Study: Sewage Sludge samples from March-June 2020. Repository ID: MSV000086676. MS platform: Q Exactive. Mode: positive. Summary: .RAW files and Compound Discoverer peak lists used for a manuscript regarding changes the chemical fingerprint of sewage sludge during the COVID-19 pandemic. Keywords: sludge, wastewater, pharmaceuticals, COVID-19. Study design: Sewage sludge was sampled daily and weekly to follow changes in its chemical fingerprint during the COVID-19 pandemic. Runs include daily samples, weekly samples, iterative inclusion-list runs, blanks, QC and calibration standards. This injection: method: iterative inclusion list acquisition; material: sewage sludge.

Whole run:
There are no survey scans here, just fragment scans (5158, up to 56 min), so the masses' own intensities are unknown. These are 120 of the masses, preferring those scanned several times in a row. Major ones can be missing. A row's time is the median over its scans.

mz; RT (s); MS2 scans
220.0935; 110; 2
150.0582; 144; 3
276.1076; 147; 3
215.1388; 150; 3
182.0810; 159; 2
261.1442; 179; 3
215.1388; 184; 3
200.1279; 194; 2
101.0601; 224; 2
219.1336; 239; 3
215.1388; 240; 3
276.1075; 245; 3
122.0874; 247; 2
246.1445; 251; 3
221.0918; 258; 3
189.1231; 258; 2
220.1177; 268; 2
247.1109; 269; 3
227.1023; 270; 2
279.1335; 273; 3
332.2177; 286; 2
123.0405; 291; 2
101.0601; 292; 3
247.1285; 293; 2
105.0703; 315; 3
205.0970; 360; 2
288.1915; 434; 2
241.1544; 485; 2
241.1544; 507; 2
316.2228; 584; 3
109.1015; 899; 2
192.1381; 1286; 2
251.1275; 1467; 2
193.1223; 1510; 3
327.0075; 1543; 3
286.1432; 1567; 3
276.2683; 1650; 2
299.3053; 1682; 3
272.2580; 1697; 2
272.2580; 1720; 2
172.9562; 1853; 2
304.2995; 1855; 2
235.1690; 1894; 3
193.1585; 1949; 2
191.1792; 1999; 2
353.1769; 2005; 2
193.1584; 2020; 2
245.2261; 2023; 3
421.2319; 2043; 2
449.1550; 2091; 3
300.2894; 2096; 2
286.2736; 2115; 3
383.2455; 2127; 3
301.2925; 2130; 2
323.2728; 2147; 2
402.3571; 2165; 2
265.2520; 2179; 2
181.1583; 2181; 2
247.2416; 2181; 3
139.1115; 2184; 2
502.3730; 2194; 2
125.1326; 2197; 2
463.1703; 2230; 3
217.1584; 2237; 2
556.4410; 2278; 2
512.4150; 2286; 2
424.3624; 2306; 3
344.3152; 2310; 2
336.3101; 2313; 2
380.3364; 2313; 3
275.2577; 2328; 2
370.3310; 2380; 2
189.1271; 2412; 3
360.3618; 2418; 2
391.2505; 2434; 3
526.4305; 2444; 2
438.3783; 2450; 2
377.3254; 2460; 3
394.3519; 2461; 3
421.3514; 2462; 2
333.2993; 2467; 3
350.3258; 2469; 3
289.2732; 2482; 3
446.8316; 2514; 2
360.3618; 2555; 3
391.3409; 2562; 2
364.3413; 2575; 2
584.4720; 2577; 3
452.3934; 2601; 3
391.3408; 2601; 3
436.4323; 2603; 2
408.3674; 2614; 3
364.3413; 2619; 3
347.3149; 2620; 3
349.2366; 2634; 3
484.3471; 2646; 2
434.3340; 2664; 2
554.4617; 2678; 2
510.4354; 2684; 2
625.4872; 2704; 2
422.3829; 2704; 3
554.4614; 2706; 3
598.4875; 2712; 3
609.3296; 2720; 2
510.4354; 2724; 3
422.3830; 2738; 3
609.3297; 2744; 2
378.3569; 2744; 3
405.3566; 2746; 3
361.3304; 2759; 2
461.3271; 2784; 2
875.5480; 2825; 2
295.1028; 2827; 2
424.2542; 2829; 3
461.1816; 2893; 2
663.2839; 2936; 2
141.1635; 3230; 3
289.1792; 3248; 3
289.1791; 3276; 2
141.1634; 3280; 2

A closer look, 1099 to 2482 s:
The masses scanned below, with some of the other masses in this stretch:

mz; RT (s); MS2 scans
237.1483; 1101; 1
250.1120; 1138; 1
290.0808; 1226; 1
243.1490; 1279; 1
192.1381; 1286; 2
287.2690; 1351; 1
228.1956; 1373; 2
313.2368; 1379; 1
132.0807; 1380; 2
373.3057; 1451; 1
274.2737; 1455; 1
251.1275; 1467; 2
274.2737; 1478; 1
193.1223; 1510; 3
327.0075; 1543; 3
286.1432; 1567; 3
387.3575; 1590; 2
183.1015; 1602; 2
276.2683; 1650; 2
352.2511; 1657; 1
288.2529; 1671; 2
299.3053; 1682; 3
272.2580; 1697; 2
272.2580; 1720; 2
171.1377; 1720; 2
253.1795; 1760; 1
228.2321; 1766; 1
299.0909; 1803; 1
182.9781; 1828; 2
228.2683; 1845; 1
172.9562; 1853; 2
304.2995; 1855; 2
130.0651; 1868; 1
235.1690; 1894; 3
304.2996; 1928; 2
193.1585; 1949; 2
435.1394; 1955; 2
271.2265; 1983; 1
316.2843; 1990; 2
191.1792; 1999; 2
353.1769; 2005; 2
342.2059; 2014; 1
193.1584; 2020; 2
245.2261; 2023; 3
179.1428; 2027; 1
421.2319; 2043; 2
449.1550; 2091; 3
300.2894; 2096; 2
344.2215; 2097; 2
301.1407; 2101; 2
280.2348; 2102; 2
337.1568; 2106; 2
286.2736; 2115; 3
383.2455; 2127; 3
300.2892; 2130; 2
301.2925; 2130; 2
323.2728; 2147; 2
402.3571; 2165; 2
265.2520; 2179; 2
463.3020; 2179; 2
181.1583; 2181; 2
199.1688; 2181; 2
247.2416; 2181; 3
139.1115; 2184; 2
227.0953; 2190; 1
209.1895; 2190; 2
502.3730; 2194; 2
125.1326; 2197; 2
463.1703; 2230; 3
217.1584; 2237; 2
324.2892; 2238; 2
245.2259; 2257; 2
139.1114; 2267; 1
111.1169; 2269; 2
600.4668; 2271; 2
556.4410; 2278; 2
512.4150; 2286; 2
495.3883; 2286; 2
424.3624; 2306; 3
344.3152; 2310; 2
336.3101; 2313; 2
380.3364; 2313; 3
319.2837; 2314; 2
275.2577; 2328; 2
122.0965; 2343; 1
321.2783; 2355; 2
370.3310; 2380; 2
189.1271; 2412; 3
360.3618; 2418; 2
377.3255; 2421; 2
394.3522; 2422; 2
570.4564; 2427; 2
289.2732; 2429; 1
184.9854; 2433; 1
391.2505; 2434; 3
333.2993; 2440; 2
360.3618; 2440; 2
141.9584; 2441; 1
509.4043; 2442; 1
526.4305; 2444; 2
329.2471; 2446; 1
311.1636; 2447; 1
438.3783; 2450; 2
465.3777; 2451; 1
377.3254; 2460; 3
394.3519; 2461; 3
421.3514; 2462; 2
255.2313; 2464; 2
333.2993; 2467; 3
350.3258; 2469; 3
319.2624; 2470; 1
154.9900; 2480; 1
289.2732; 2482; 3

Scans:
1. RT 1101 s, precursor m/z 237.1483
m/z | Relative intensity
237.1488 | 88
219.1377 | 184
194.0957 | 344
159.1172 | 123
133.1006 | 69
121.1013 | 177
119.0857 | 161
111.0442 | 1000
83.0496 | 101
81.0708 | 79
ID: Composition C14H21O3+; not identified further. (p = 0.98).
Assigned peaks:
m/z 81.0708 C6H9+
m/z 83.0496 C5H7O+
m/z 111.0442 C6H7O2+
m/z 119.0857 C9H11+
m/z 121.1013 C9H13+
m/z 133.1006 C10H13+
m/z 159.1172 C12H15+
m/z 219.1377 C14H19O2+
m/z 237.1488 precursor
Chance of each structure for C14H20O3 [M+H]+:
CC(=O)CCCC(C)=CC1CC(C)=CC(=O)O1 (7%)
(4-hydroxyphenyl) octanoate, CCCCCCCC(=O)Oc1ccc(O)cc1 (6%)
other (87%)

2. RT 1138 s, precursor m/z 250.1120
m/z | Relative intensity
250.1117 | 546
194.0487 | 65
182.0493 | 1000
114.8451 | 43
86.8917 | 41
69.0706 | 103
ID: Likely formula C11H15N5S ([M+H]+, ion C11H16N5S+). (p = 0.97).
Assigned peaks:
m/z 69.0706 C5H9+
m/z 182.0493 C6H8N5S+
m/z 250.1117 precursor
Chance of each structure for C11H15N5S [M+H]+:
N-(3-methylbut-2-enyl)-2-methylsulfanyl-7H-purin-6-amine, CSc1nc(NCC=C(C)C)c2[nH]cnc2n1 (22%)
other (78%)

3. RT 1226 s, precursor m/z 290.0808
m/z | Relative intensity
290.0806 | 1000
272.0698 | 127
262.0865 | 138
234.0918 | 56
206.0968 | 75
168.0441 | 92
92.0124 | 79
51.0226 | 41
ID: Likely formula C18H11NO3 ([M+H]+, ion C18H12NO3+). (p = 0.91).
Assigned peaks:
m/z 51.0226 C4H3+
m/z 168.0441 C11H6NO+
m/z 206.0968 C15H12N+
m/z 234.0918 C16H12NO+
m/z 262.0865 C17H12NO2+
m/z 290.0806 precursor

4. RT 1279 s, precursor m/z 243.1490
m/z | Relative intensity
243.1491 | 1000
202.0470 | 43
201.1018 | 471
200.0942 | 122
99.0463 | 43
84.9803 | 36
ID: Likely formula C15H18N2O ([M+H]+, ion C15H19N2O+). (p = 0.92).
Assigned peaks:
m/z 200.0942 C12H12N2O+•
m/z 201.1018 C12H13N2O+
m/z 243.1491 precursor

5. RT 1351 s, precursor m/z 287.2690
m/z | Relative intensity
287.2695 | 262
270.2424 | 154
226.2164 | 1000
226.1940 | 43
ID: Likely formula C16H34N2O2 ([M+H]+, ion C16H35N2O2+). (p = 0.97).
Assigned peaks:
m/z 226.2164 C14H28NO+
m/z 287.2695 precursor
Chance of each structure for C16H34N2O2 [M+H]+:
N-[2-(2-hydroxyethylamino)ethyl]dodecanamide, CCCCCCCCCCCC(=O)NCCNCCO (47%)
N-(2-aminoethyl)-N-(2-hydroxyethyl)dodecanamide, CCCCCCCCCCCC(=O)N(CCN)CCO (5%)
other (48%)

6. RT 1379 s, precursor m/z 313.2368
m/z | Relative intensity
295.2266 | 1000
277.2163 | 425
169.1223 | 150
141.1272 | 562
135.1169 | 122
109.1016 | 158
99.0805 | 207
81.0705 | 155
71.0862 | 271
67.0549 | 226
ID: Composition C18H33O4+; not identified further. (p = 1.00).
Assigned peaks:
m/z 67.0549 C5H7+
m/z 71.0862 C5H11+
m/z 81.0705 C6H9+
m/z 99.0805 C6H11O+
m/z 109.1016 C8H13+
m/z 135.1169 C10H15+
m/z 141.1272 C9H17O+
m/z 169.1223 C10H17O2+
m/z 277.2163 C18H29O2+
m/z 295.2266 C18H31O3+

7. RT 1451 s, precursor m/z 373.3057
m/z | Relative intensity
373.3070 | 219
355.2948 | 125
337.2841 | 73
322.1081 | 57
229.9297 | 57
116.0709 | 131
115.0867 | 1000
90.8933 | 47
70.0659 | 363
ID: Likely formula C20H40N2O4 ([M+H]+, ion C20H41N2O4+). (p = 0.99).
Assigned peaks:
m/z 70.0659 C4H8N+
m/z 115.0867 C5H11N2O+
m/z 116.0709 C5H10NO2+
m/z 373.3070 precursor

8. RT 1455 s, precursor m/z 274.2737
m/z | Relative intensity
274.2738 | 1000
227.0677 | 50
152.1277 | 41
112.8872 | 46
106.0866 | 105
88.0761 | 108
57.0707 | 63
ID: Composition C16H36NO2+; not identified further. (p = 1.00).
Assigned peaks:
m/z 57.0707 C4H9+
m/z 88.0761 C4H10NO+
m/z 106.0866 C4H12NO2+
m/z 274.2738 precursor

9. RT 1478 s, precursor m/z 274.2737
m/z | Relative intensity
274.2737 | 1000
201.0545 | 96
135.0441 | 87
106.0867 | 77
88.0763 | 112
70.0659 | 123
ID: Composition C16H36NO2+; not identified further. (p = 1.00).
Assigned peaks:
m/z 70.0659 C4H8N+
m/z 88.0763 C4H10NO+
m/z 106.0867 C4H12NO2+
m/z 274.2737 precursor

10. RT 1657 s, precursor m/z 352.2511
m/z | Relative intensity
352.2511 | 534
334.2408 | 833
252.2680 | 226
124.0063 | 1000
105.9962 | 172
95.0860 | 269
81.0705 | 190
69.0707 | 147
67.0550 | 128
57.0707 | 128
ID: Likely formula C17H37NO4S ([M+H]+, ion C17H38NO4S+). (p = 0.97). Likely class: Organic sulfonic acids and derivatives.
Assigned peaks:
m/z 57.0707 C4H9+
m/z 67.0550 C5H7+
m/z 69.0707 C5H9+
m/z 81.0705 C6H9+
m/z 95.0860 C7H11+
m/z 105.9962 C2H4NO2S+
m/z 124.0063 C2H6NO3S+
m/z 352.2511 precursor

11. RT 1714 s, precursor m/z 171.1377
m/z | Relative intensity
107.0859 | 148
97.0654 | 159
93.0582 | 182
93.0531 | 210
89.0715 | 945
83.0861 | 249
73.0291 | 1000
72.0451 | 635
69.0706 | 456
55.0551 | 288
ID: Probably FA 10:1, C10H18O2, as [M+H]+. (p = 0.84).
Assigned peaks:
m/z 55.0551 C4H7+
m/z 69.0706 C5H9+
m/z 73.0291 C3H5O2+
m/z 83.0861 C6H11+
m/z 97.0654 C6H9O+
m/z 107.0859 C8H11+

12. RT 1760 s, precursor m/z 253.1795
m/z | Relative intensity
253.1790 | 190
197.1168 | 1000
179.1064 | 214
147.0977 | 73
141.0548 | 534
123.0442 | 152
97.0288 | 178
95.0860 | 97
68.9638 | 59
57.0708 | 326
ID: Likely formula C15H24O3 ([M+H]+, ion C15H25O3+). (p = 0.93).
Assigned peaks:
m/z 57.0708 C4H9+
m/z 95.0860 C7H11+
m/z 97.0288 C5H5O2+
m/z 123.0442 C7H7O2+
m/z 141.0548 C7H9O3+
m/z 179.1064 C11H15O2+
m/z 253.1790 precursor
Chance of each structure for C15H24O3 [M+H]+:
5,7-ditert-butyl-8-oxabicyclo[3.2.1]octane-3,6-dione, CC(C)(C)C1C(=O)C2(C(C)(C)C)CC(=O)CC1O2 (9%)
CC(C)(C)CC(=O)C=CC=CC(=O)OC(C)(C)C (in silico) (4%)
other (87%)

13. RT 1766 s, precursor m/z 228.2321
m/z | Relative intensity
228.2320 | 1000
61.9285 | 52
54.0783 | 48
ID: Best ion formula, uncertain: C14H30NO+. A better scan would help confirm this.

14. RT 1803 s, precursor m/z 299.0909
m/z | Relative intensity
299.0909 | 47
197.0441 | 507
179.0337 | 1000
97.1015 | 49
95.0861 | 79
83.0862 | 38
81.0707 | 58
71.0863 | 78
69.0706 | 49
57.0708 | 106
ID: Composition C17H15O5+; not identified further. (p = 0.94).
Assigned peaks:
m/z 69.0706 C5H9+
m/z 81.0707 C6H9+
m/z 179.0337 C9H7O4+
m/z 197.0441 C9H9O5+
m/z 299.0909 precursor
Chance of each structure for C17H14O5 [M+H]+:
Isoneobavachalcone, COc1cc(O)c(C=O)cc1C(=O)C=Cc1ccc(O)cc1 (7%)
COc1cc(O)c(C(=O)C=Cc2ccc(O)cc2)cc1C=O (6%)
other (87%)

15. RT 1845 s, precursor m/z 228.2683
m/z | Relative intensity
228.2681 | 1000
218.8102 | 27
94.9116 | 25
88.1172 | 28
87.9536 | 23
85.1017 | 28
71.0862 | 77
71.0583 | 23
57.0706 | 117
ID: Composition C15H34N+; not identified further. (p = 0.98). Likely class: Organonitrogen compounds. A better scan would help confirm this.
Assigned peaks:
m/z 57.0706 C4H9+
m/z 71.0862 C5H11+
m/z 85.1017 C6H13+
m/z 228.2681 precursor

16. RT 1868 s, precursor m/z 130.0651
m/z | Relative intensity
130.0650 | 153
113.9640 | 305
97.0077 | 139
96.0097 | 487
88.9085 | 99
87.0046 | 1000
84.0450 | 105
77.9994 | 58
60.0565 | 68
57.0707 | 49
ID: Best ion formula, uncertain: C9H8N+. This spectrum alone may not be enough to confirm it. Much of the strong signal is not assigned to this ion.

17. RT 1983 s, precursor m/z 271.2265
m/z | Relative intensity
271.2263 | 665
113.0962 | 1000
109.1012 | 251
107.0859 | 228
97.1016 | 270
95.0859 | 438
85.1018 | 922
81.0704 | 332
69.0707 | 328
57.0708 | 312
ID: Level 3: related to FA 18:1;O2, with -C2H4O (-44.0262 Da). Ion C16H31O3+, neutral C16H30O3. The formula is firmer than the structure.
Assigned peaks:
m/z 57.0708 C4H9+
m/z 69.0707 C5H9+
m/z 81.0704 C6H9+
m/z 85.1018 C6H13+
m/z 95.0859 C7H11+
m/z 97.1016 C7H13+
m/z 107.0859 C8H11+
m/z 109.1012 C8H13+
m/z 113.0962 C7H13O+
m/z 271.2263 precursor

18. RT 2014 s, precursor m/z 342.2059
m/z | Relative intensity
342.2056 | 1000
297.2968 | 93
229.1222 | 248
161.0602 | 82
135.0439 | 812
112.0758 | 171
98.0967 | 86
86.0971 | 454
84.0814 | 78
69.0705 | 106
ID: Composition C21H28NO3+; not identified further. (p = 1.00).
Assigned peaks:
m/z 69.0705 C5H9+
m/z 84.0814 C5H10N+
m/z 86.0971 C5H12N+
m/z 98.0967 C6H12N+
m/z 112.0758 C6H10NO+
m/z 135.0439 C8H7O2+
m/z 161.0602 C10H9O2+
m/z 229.1222 C15H17O2+
m/z 342.2056 precursor

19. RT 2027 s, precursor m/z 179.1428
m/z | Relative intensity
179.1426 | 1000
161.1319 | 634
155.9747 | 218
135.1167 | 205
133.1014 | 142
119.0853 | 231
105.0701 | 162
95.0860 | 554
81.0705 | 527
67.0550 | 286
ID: Composition C12H19O+; not identified further. (p = 1.00).
Assigned peaks:
m/z 67.0550 C5H7+
m/z 81.0705 C6H9+
m/z 95.0860 C7H11+
m/z 105.0701 C8H9+
m/z 119.0853 C9H11+
m/z 133.1014 C10H13+
m/z 135.1167 C10H15+
m/z 179.1426 precursor

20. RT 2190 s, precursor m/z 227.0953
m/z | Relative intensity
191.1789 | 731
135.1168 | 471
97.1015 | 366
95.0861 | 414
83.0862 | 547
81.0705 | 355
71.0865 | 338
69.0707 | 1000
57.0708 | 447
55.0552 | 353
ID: Small ions: 135.1168 C10H15+, 97.1015 C7H13+, 95.0861 C7H11+, 83.0862 C6H11+, 81.0705 C6H9+. Formula: undetermined. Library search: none.

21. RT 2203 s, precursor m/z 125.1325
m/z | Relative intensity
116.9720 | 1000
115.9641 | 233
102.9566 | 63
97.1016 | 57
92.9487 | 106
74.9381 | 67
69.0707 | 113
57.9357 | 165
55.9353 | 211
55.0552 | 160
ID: Composition C9H17+; not identified further. Much of the strong signal is not assigned to this ion.

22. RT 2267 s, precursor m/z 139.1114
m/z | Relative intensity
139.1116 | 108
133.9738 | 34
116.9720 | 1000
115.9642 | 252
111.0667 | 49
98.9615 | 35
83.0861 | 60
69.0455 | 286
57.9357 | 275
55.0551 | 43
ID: Best ion formula, uncertain: C9H15O+. This spectrum alone may not be enough to confirm it. Much of the strong signal is not assigned to this ion.

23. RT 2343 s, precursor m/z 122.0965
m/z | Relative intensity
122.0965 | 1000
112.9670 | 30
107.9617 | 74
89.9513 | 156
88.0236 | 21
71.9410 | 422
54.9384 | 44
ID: Reads as inorganic or metal-containing ion. (p = 0.80)

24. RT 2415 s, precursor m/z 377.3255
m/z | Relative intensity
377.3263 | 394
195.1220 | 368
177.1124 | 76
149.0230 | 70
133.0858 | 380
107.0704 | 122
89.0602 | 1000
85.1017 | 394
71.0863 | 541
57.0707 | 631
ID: Tentatively 2-[2-[2-(2-tridecoxyethoxy)ethoxy]ethoxy]ethanol, CCCCCCCCCCCCCOCCOCCOCCOCCO or a related isomer (C21H44O5, [M+H]+). (p = 0.58).
Assigned peaks:
m/z 57.0707 C4H9+
m/z 71.0863 C5H11+
m/z 85.1017 C6H13+
m/z 107.0704 C4H11O3+
m/z 377.3263 precursor

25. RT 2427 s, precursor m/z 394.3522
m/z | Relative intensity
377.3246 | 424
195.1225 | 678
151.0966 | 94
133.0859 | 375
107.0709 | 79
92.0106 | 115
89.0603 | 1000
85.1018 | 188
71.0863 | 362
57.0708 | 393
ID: Elutes with scan 24, and together they fit one molecule, C21H44O5, as [M+H]+ there and [M+NH4]+ here. So this ion is probably C21H48NO5+.
Assigned peaks:
m/z 57.0708 C4H9+
m/z 71.0863 C5H11+
m/z 85.1018 C6H13+
m/z 107.0709 C4H11O3+
m/z 151.0966 C6H15O4+
m/z 195.1225 C8H19O5+

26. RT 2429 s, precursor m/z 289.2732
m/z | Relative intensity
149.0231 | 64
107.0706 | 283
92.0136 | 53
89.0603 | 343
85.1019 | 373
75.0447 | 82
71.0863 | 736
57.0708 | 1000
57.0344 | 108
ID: Likely formula C17H36O3 ([M+H]+, ion C17H37O3+). (p = 0.98).
Assigned peaks:
m/z 57.0344 C3H5O+
m/z 57.0708 C4H9+
m/z 71.0863 C5H11+
m/z 75.0447 C3H7O2+
m/z 85.1019 C6H13+
m/z 107.0706 C4H11O3+
Chance of each structure for C17H36O3 [M+H]+:
2-methoxy-3-tridecoxypropan-1-ol, CCCCCCCCCCCCCOCC(CO)OC (10%)
2-(2-tridecoxyethoxy)ethanol, CCCCCCCCCCCCCOCCOCCO (4%)
other (86%)

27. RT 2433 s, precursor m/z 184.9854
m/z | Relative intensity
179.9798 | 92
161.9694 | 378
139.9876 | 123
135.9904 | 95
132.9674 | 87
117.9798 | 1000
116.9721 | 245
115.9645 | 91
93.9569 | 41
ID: Reads as inorganic or metal-containing ion. (p = 0.80)

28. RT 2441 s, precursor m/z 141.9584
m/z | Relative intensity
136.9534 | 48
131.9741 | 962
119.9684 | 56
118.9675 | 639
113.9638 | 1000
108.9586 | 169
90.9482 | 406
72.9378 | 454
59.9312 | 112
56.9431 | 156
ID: Reads as inorganic or metal-containing ion. (p = 0.80)

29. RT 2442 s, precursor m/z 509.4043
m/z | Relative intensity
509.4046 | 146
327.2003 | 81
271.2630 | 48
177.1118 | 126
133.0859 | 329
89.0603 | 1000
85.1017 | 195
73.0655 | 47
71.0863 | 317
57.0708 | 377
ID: Likely formula C27H56O8 ([M+H]+, ion C27H57O8+). (p = 0.99).
Assigned peaks:
m/z 57.0708 C4H9+
m/z 71.0863 C5H11+
m/z 73.0655 C4H9O+
m/z 85.1017 C6H13+
m/z 271.2630 C17H35O2+
m/z 509.4046 precursor

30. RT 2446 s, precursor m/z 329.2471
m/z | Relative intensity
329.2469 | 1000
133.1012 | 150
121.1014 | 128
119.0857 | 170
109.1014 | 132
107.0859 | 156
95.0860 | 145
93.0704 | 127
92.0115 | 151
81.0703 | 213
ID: Composition C22H33O2+; not identified further. (p = 1.00).
Assigned peaks:
m/z 81.0703 C6H9+
m/z 93.0704 C7H9+
m/z 95.0860 C7H11+
m/z 107.0859 C8H11+
m/z 109.1014 C8H13+
m/z 119.0857 C9H11+
m/z 121.1014 C9H13+
m/z 133.1012 C10H13+
m/z 329.2469 precursor

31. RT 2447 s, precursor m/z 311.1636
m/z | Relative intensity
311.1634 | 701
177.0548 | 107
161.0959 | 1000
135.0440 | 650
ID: Best structure, with high confidence: Avobenzone, COc1ccc(C(=O)CC(=O)c2ccc(C(C)(C)C)cc2)cc1 (C20H22O3, [M+H]+). (p = 0.97).
Assigned peaks:
m/z 135.0440 C8H7O2+ methylenedioxybenzyl or methoxybenzoyl
m/z 161.0959 C11H13O+ from *C(=O)c1ccc(C(C)(C)C)cc1
m/z 177.0548 C10H9O3+ from *C(=O)CC(=O)c1ccc(OC)cc1
m/z 311.1634 precursor
Chance of each structure for C20H22O3 [M+H]+:
Avobenzone, COc1ccc(C(=O)CC(=O)c2ccc(C(C)(C)C)cc2)cc1 (97%)
other (3%)

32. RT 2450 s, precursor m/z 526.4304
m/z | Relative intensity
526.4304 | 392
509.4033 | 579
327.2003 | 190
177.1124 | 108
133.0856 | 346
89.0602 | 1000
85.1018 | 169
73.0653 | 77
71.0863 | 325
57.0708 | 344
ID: Elutes with scan 29, and together they fit one molecule, C27H56O8, as [M+H]+ there and [M+NH4]+ here. Tentatively CCCCCCCCCCCCCOCCOCCOCCOCCOCCOCCOCCO or a related isomer (C27H56O8, [M+NH4]+). (p = 0.68). Likely class: Organooxygen compounds.
Assigned peaks:
m/z 57.0708 C4H9+
m/z 71.0863 C5H11+
m/z 73.0653 C4H9O+
m/z 85.1018 C6H13+
m/z 526.4304 precursor

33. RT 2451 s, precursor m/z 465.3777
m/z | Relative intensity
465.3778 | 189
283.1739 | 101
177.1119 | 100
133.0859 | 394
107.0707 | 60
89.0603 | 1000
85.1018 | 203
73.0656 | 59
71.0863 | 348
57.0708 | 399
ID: Likely formula C25H52O7 ([M+H]+, ion C25H53O7+). (p = 0.97).
Assigned peaks:
m/z 57.0708 C4H9+
m/z 71.0863 C5H11+
m/z 73.0656 C4H9O+
m/z 85.1018 C6H13+
m/z 107.0707 C4H11O3+
m/z 465.3778 precursor

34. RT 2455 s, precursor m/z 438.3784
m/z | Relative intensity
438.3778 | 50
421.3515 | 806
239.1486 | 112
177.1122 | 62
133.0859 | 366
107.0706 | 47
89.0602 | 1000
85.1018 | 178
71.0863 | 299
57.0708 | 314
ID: Likely formula C23H48O6 ([M+NH4]+, ion C23H52NO6+). (p = 0.99).
Assigned peaks:
m/z 57.0708 C4H9+
m/z 71.0863 C5H11+
m/z 85.1018 C6H13+
m/z 107.0706 C4H11O3+
m/z 438.3778 precursor

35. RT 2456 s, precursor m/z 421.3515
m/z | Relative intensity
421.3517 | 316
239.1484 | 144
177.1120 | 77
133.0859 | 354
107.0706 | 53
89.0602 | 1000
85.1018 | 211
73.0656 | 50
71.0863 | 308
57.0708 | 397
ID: Likely formula C23H48O6 ([M+H]+, ion C23H49O6+). (p = 0.98). Likely class: Organooxygen compounds.
Assigned peaks:
m/z 57.0708 C4H9+
m/z 71.0863 C5H11+
m/z 73.0656 C4H9O+
m/z 85.1018 C6H13+
m/z 107.0706 C4H11O3+
m/z 421.3517 precursor
Chance of each structure for C23H48O6 [M+H]+:
2-[2-[2-[2-(2-tridecoxyethoxy)ethoxy]ethoxy]ethoxy]ethanol, CCCCCCCCCCCCCOCCOCCOCCOCCOCCO (48%)
other (52%)

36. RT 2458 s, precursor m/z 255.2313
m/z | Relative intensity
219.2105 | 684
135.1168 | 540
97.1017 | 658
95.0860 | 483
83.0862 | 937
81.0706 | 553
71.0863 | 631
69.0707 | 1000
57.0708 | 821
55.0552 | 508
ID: Composition C16H31O2+; not identified further. (p = 1.00).
Assigned peaks:
m/z 55.0552 C4H7+
m/z 57.0708 C4H9+
m/z 69.0707 C5H9+
m/z 71.0863 C5H11+
m/z 81.0706 C6H9+
m/z 83.0862 C6H11+
m/z 95.0860 C7H11+
m/z 97.1017 C7H13+
m/z 135.1168 C10H15+
m/z 219.2105 C16H27+

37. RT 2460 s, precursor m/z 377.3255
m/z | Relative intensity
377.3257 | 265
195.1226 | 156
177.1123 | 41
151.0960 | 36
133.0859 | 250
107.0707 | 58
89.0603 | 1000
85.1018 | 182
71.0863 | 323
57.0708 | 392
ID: Tentatively 2-[2-[2-(2-tridecoxyethoxy)ethoxy]ethoxy]ethanol, CCCCCCCCCCCCCOCCOCCOCCOCCO or a related isomer (C21H44O5, [M+H]+). (p = 0.58).
Assigned peaks:
m/z 57.0708 C4H9+
m/z 71.0863 C5H11+
m/z 85.1018 C6H13+
m/z 107.0707 C4H11O3+
m/z 195.1226 C8H19O5+
m/z 377.3257 precursor

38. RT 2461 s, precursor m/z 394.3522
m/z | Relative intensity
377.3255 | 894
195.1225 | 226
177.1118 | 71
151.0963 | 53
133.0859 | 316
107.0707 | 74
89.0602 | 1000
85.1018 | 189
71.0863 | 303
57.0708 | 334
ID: Comes out with scan 37, and together they fit one molecule, C21H44O5, as [M+H]+ there and [M+NH4]+ here. That would make the ion C21H48NO5+.
Assigned peaks:
m/z 57.0708 C4H9+
m/z 71.0863 C5H11+
m/z 85.1018 C6H13+
m/z 107.0707 C4H11O3+
m/z 151.0963 C6H15O4+
m/z 195.1225 C8H19O5+

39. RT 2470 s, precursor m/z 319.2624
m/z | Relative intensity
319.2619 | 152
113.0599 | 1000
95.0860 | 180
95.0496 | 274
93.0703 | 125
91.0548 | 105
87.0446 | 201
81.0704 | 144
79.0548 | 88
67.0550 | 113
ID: Composition C21H35O2+; not identified further. (p = 1.00).
Assigned peaks:
m/z 67.0550 C5H7+
m/z 79.0548 C6H7+
m/z 81.0704 C6H9+
m/z 87.0446 C4H7O2+
m/z 91.0548 C7H7+
m/z 93.0703 C7H9+
m/z 95.0496 C6H7O+
m/z 95.0860 C7H11+
m/z 113.0599 C6H9O2+
m/z 319.2619 precursor

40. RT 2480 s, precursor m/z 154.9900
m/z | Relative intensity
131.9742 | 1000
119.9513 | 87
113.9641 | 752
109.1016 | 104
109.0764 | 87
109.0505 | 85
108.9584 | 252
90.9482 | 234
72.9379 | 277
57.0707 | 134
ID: Reads as inorganic or metal-containing ion. (p = 0.80)

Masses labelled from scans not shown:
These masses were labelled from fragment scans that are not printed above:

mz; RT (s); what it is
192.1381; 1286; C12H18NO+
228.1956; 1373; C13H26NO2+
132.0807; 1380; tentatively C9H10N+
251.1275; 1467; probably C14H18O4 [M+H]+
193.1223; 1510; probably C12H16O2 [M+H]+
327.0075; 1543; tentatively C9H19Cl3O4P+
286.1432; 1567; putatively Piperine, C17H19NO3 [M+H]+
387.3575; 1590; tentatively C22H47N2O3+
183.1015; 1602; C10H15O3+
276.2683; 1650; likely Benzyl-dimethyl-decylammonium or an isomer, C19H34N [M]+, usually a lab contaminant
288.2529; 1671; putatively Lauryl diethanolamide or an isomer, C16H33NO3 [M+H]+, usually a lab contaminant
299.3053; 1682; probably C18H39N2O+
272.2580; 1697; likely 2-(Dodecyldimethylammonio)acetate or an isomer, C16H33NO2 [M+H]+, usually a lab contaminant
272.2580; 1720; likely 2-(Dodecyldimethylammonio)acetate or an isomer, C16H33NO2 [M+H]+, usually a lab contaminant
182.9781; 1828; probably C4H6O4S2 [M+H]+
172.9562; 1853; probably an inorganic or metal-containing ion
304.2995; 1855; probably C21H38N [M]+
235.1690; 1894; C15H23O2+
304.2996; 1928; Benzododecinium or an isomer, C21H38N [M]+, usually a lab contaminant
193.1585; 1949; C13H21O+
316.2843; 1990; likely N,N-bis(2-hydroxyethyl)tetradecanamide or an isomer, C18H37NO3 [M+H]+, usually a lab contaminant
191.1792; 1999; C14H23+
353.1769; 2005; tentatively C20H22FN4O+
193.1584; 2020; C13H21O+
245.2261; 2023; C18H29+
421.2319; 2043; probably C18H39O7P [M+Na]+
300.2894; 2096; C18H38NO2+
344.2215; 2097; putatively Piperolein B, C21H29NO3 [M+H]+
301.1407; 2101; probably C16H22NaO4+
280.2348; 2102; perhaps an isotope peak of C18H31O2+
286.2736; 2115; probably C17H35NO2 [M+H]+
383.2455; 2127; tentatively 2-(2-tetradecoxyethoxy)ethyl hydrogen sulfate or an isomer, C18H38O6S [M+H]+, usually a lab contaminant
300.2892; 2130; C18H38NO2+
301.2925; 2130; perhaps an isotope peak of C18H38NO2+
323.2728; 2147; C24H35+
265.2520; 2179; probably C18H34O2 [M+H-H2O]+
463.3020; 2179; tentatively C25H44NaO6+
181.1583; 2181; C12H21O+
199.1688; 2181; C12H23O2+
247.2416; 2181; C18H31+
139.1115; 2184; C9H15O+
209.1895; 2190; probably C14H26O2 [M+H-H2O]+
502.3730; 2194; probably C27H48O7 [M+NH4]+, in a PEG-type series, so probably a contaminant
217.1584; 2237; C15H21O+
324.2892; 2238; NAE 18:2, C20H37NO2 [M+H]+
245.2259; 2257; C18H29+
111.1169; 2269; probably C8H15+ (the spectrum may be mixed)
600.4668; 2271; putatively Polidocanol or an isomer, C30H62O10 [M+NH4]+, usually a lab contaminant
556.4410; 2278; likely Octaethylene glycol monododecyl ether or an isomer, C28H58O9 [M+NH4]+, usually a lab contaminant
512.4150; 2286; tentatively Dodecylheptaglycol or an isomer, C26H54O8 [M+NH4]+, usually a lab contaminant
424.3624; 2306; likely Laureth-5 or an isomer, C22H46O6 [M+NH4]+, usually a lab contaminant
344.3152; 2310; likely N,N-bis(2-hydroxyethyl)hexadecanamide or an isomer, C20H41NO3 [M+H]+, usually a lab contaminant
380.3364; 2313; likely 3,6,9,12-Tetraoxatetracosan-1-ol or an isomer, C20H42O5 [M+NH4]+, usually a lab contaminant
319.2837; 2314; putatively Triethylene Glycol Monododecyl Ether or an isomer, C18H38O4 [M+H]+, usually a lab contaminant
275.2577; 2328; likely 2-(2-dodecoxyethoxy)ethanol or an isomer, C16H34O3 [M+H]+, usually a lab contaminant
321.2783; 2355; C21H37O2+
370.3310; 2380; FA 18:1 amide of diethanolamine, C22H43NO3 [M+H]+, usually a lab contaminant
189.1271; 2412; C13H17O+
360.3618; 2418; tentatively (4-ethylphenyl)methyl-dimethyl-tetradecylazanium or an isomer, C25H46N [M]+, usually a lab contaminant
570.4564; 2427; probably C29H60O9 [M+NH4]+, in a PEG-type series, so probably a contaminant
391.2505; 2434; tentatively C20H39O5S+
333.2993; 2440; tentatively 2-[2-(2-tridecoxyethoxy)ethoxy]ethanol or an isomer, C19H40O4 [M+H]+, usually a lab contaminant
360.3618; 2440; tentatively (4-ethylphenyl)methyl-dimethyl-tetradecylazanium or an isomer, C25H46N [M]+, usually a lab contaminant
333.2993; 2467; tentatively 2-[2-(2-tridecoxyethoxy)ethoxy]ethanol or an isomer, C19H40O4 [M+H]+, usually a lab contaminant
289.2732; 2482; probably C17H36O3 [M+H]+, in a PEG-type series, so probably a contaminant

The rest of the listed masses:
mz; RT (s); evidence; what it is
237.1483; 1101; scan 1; C14H21O3+
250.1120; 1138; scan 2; probably C11H15N5S [M+H]+
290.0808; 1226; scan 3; probably C18H11NO3 [M+H]+
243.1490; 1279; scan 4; probably C15H18N2O [M+H]+
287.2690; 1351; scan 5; probably C16H34N2O2 [M+H]+
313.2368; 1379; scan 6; C18H33O4+
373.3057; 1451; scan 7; probably C20H40N2O4 [M+H]+
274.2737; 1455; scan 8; C16H36NO2+
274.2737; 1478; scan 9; C16H36NO2+
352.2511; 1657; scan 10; probably C17H37NO4S [M+H]+
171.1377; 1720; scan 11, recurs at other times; likely FA 10:1, C10H18O2 [M+H]+ (perhaps background, or a peak's tail)
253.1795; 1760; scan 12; probably C15H24O3 [M+H]+
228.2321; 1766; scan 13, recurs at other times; tentatively C14H30NO+ (perhaps background, or a peak's tail)
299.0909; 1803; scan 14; C17H15O5+
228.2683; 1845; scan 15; probably C15H34N+
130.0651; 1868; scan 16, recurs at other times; tentatively C9H8N+ (the spectrum may be mixed) (perhaps background, or a peak's tail)
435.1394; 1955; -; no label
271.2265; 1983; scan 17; C16H31O3+
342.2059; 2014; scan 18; C21H28NO3+
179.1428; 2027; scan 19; C12H19O+
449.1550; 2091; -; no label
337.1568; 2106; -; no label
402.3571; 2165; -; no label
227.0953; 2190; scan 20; no label
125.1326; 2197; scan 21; probably C9H17+ (the spectrum may be mixed)
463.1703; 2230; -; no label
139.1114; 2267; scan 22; tentatively C9H15O+ (the spectrum may be mixed)
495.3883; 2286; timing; probably [M+H]+ of the molecule that gives 512.4150 (tentatively Dodecylheptaglycol or an isomer), usually a lab contaminant
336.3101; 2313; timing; probably [M+NH4]+ of the molecule that gives 319.2837 (putatively Triethylene Glycol Monododecyl Ether or an isomer), usually a lab contaminant
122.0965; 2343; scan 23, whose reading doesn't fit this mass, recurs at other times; no label (perhaps background, or a peak's tail)
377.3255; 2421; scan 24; tentatively 2-[2-[2-(2-tridecoxyethoxy)ethoxy]ethoxy]ethanol or an isomer, C21H44O5 [M+H]+, usually a lab contaminant
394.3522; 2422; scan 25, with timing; probably [M+NH4]+ of the molecule that gives 377.3255 (C21H44O5), usually a lab contaminant
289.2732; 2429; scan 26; probably C17H36O3 [M+H]+, in a PEG-type series, so probably a contaminant
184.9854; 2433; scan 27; probably an inorganic or metal-containing ion
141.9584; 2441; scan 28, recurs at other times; probably an inorganic or metal-containing ion (perhaps background, or a peak's tail)
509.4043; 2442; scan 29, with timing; probably [M+H]+ of the molecule that gives 526.4305 (tentatively CCCCCCCCCCCCCOCCOCCOCCOCCOCCOCCOCCO or an isomer), usually a lab contaminant
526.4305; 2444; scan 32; tentatively CCCCCCCCCCCCCOCCOCCOCCOCCOCCOCCOCCO or an isomer, C27H56O8 [M+NH4]+, usually a lab contaminant
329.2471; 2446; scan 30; C22H33O2+
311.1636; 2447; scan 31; Avobenzone, C20H22O3 [M+H]+
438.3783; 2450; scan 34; probably C23H48O6 [M+NH4]+, in a PEG-type series, so probably a contaminant
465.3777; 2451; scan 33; probably C25H52O7 [M+H]+, in a PEG-type series, so probably a contaminant
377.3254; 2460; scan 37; tentatively 2-[2-[2-(2-tridecoxyethoxy)ethoxy]ethoxy]ethanol or an isomer, C21H44O5 [M+H]+, usually a lab contaminant
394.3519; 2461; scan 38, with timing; probably [M+NH4]+ of the molecule that gives 377.3254 (C21H44O5), usually a lab contaminant
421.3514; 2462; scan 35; probably C23H48O6 [M+H]+, in a PEG-type series, so probably a contaminant
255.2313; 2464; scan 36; C16H31O2+
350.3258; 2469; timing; probably [M+NH4]+ of the molecule that gives 333.2993 (tentatively 2-[2-(2-tridecoxyethoxy)ethoxy]ethanol or an isomer), usually a lab contaminant
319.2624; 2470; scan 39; C21H35O2+
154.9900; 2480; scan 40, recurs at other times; probably an inorganic or metal-containing ion (perhaps background, or a peak's tail)

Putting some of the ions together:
- At 2286 s, 2 masses probably come from one molecule, tentatively Dodecylheptaglycol or an isomer (C26H54O8), usually a lab contaminant: 512.4150 [M+NH4]+ and 495.3883 [M+H]+.
- At 2314 s, 2 masses probably come from one molecule, putatively Triethylene Glycol Monododecyl Ether or an isomer (C18H38O4), usually a lab contaminant: 319.2837 [M+H]+ and 336.3101 [M+NH4]+.
- At 2421 s, 2 masses probably come from one molecule, tentatively 2-[2-[2-(2-tridecoxyethoxy)ethoxy]ethoxy]ethanol or an isomer (C21H44O5), usually a lab contaminant: 377.3255 [M+H]+ and 394.3522 [M+NH4]+.
- At 2444 s, 2 masses probably come from one molecule, tentatively CCCCCCCCCCCCCOCCOCCOCCOCCOCCOCCOCCO or an isomer (C27H56O8), usually a lab contaminant: 526.4305 [M+NH4]+ and 509.4043 [M+H]+.
- At 2460 s, 2 masses probably come from one molecule, tentatively 2-[2-[2-(2-tridecoxyethoxy)ethoxy]ethoxy]ethanol or an isomer (C21H44O5), usually a lab contaminant: 377.3254 [M+H]+ and 394.3519 [M+NH4]+.
- At 2467 s, 2 masses probably come from one molecule, tentatively 2-[2-(2-tridecoxyethoxy)ethoxy]ethanol or an isomer (C19H40O4), usually a lab contaminant: 333.2993 [M+H]+ and 350.3258 [M+NH4]+.